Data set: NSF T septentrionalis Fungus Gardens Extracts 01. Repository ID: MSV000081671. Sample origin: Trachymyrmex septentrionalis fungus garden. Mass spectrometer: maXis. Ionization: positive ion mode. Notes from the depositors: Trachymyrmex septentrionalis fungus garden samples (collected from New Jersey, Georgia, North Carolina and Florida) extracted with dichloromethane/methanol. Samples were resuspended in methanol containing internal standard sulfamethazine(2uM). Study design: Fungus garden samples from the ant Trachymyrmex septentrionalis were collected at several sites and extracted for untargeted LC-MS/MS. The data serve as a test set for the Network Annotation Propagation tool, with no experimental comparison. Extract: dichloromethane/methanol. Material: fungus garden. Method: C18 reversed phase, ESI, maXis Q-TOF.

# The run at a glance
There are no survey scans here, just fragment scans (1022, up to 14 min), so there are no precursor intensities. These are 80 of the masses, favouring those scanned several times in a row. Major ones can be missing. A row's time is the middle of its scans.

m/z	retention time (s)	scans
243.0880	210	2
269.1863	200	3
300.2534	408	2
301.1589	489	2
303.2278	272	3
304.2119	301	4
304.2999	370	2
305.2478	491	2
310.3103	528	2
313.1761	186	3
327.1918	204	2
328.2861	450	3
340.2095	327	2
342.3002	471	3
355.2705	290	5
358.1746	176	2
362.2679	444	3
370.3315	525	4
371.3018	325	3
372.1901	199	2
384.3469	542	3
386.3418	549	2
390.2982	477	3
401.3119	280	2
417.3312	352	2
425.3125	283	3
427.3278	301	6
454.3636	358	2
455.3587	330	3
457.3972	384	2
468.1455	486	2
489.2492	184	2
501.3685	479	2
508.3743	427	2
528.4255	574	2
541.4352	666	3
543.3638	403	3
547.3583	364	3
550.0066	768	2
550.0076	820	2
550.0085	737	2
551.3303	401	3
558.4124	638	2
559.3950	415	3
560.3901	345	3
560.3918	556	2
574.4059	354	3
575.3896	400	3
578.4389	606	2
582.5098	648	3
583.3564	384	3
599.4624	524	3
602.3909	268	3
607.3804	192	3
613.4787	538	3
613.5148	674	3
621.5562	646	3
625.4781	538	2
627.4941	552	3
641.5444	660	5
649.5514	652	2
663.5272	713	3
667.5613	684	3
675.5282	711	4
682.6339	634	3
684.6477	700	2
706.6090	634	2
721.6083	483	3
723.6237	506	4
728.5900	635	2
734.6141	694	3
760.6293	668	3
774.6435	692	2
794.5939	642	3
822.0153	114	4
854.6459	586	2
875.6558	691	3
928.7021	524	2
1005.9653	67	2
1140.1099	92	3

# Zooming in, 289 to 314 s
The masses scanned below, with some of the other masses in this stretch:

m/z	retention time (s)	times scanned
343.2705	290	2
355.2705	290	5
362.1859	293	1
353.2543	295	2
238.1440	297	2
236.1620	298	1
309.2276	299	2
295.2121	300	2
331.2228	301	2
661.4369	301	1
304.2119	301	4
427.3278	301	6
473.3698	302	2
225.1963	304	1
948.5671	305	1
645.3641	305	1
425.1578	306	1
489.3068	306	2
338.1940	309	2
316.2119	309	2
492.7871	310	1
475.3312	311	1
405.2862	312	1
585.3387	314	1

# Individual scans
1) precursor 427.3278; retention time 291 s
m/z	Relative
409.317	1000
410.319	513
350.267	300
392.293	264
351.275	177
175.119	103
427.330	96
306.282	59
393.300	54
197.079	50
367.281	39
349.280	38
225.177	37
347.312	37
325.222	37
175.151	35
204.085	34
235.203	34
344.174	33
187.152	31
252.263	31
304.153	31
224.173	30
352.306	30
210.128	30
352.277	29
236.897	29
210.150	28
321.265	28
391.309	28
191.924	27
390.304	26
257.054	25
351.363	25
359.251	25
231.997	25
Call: Tentative composition C22H43N4O4+. This scan alone may not settle the call.
Peaks:
- 175.119 C6H15N4O2+
- 351.275 C19H35N4O2+ (loss of C3H8O2)
- 409.317 C22H41N4O3+ (loss of H2O)
- 427.330 C22H43N4O4+ (precursor)

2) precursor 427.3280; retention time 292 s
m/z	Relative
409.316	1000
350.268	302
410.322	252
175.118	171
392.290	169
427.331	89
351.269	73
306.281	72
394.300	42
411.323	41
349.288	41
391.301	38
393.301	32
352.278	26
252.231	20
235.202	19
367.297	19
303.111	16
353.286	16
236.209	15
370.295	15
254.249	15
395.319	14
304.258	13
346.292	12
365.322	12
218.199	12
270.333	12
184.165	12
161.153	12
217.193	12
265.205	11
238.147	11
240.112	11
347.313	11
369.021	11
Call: Tentative composition C22H43N4O4+. This scan alone may not settle the call.
Peaks:
- 175.118 C6H15N4O2+
- 350.268 C21H36NO3+ (loss of CH7N3O)
- 392.290 C22H38N3O3+ (loss of H2O + NH3)
- 409.316 C22H41N4O3+ (loss of H2O)
- 427.331 C22H43N4O4+ (precursor)

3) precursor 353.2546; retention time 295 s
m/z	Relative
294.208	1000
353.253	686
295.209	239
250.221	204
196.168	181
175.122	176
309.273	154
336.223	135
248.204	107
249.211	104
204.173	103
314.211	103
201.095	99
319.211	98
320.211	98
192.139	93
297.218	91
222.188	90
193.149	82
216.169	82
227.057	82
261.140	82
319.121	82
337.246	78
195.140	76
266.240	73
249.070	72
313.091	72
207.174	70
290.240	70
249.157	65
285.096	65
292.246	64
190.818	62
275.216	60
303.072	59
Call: Tentative composition C18H33N4O3+. This scan alone may not settle the call.

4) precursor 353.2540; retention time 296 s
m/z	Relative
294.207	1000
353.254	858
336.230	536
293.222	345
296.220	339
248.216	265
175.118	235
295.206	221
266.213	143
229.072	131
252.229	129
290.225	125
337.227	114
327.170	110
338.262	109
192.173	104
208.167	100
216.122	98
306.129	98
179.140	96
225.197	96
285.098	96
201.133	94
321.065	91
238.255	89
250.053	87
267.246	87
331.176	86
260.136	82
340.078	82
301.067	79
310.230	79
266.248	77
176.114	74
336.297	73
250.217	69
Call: Tentative composition C18H33N4O3+.
Peaks:
- 175.118 C6H15N4O2+ (loss of C12H18O)
- 208.167 C11H20N4+•
- 225.197 C13H25N2O+ (loss of C5H8N2O2)
- 250.217 C16H28NO+ (loss of C2H5N3O2)
- 266.248 C17H32NO+ (loss of CHN3O2)
- 293.222 C17H29N2O2+ (loss of CH4N2O)
- 294.207 C17H28NO3+ (loss of CH5N3)
- 296.220 C15H28N4O2+•
- 353.254 C18H33N4O3+ (precursor)

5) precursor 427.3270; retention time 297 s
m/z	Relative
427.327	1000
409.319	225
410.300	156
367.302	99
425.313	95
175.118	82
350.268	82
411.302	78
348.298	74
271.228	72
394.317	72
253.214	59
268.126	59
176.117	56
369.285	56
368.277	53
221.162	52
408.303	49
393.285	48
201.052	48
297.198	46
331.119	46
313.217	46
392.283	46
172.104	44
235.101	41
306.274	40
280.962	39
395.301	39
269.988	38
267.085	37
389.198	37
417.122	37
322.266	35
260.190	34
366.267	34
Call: Tentative composition C22H43N4O4+.

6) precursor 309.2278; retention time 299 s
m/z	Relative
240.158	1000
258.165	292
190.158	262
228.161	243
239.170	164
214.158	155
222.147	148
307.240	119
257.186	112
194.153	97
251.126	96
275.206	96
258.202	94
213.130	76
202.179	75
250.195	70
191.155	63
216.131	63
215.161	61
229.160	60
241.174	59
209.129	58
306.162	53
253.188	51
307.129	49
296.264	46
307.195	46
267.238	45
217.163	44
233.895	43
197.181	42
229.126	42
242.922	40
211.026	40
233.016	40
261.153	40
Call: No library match. Candidate ion formulas, none certain: C16H29N4O2+, score 0.08.

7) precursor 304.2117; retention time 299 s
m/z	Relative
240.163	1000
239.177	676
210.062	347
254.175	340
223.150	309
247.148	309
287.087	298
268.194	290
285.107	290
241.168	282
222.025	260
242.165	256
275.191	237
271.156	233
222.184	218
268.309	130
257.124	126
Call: Tentative composition C15H30NO5+. This scan alone may not settle the call. Much of the strong signal is not assigned to this ion.

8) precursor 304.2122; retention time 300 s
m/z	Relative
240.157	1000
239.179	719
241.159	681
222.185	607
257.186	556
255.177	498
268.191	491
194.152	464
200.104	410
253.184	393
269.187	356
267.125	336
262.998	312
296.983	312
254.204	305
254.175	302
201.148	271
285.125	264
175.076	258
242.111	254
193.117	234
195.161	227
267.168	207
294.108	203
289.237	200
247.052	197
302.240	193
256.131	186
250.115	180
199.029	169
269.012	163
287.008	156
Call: Tentative composition C15H30NO5+. This scan alone may not settle the call. Much of the strong signal is not assigned to this ion.

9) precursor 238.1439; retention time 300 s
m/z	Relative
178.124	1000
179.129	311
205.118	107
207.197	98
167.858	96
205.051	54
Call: Composition C13H20NO3+; not identified further. This scan alone may not settle the call.

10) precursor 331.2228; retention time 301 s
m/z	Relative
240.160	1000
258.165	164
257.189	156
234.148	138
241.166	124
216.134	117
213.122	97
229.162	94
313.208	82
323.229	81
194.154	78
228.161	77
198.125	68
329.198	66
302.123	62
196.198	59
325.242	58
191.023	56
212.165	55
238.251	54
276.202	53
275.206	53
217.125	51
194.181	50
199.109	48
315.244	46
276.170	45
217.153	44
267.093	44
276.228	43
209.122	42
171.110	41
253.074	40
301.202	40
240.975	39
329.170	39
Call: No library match. Candidate ion formulas, none certain: C16H31N2O5+, score 0.22. Precursor loses C3H9NO2 to 240.160.

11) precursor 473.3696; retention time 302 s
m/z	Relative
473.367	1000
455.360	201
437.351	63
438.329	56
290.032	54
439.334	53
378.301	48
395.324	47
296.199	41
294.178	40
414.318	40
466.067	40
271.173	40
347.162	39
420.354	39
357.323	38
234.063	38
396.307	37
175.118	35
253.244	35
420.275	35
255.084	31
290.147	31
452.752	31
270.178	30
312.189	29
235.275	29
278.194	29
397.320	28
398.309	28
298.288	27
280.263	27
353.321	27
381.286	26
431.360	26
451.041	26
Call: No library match. Formula: undetermined. Precursor loses H2O to 455.360, C2H2O to 431.360, C6H6 to 395.324.

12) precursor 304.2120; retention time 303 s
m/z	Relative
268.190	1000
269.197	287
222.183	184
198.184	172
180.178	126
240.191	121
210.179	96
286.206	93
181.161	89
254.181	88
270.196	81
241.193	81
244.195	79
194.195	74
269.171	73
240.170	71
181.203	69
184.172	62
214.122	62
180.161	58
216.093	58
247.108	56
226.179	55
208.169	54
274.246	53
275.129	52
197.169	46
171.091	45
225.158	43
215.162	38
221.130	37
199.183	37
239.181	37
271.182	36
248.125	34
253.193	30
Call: Composition C15H30NO5+; not identified further.
Peaks:
- 208.169 C13H22NO+
- 226.179 C13H24NO2+ (loss of C2H6O3)
- 268.190 C15H26NO3+ (loss of 2 H2O)

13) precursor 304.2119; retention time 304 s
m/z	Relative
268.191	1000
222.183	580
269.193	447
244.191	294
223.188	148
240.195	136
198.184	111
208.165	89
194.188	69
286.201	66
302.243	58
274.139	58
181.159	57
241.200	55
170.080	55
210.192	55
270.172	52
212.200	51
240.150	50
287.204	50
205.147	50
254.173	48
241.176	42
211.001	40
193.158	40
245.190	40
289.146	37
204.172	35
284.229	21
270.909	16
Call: Ion C15H30NO5+, likely [M+H]+ of C15H29NO5; structure open.
Peaks:
- 181.159 C12H21O+ (loss of C3H9NO4)
- 212.200 C13H26NO+ (loss of C2H4O4)
- 240.195 C14H26NO2+ (loss of CH2O2 + H2O)
- 244.191 C13H26NO3+ (loss of C2H4O2)
- 268.191 C15H26NO3+ (loss of 2 H2O)
- 286.201 C15H28NO4+ (loss of H2O)

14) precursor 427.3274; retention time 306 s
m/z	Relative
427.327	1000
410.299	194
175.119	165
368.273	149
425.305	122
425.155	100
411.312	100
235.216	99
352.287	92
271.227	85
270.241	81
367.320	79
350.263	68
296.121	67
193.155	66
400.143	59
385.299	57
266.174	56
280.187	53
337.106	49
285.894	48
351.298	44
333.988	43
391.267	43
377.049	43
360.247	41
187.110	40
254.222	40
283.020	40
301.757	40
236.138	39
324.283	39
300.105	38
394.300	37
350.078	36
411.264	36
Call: Tentative composition C22H43N4O4+.

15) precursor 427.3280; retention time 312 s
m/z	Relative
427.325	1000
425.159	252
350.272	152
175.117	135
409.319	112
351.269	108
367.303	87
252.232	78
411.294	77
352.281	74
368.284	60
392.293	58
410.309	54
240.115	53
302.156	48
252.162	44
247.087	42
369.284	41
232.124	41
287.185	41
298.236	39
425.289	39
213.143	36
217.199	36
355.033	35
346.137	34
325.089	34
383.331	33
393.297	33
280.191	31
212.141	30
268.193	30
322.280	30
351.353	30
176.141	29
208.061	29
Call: Tentative composition C22H43N4O4+. This scan alone may not settle the call.

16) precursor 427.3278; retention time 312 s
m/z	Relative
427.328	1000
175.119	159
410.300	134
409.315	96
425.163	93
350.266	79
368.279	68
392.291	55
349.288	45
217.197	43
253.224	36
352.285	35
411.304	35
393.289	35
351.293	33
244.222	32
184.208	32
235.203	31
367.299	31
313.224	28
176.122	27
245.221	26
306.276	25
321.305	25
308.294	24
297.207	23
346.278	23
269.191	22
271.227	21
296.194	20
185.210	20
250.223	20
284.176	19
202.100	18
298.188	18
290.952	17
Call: Tentative composition C22H43N4O4+.

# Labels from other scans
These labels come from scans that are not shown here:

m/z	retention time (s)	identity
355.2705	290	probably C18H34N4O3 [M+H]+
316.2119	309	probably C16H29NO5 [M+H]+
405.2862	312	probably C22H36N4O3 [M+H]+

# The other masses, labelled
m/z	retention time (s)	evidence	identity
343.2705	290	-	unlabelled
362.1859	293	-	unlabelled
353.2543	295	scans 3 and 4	tentatively C18H33N4O3+
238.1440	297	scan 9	probably C13H20NO3+
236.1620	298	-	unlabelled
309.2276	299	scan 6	unlabelled
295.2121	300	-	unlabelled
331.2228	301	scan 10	unlabelled
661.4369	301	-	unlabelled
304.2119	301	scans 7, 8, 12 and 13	probably C15H29NO5 [M+H]+
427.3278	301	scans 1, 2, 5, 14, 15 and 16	tentatively C22H43N4O4+
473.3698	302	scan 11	unlabelled
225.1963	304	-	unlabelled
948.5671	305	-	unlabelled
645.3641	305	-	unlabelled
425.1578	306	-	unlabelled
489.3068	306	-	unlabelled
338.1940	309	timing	probably [M+Na]+ of the molecule that gives 316.2119 (C16H29NO5)
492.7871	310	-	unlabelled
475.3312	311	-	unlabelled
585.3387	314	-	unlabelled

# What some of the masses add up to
- At 309 s, 2 masses probably come from one molecule, C16H29NO5: 316.2119 [M+H]+ and 338.1940 [M+Na]+.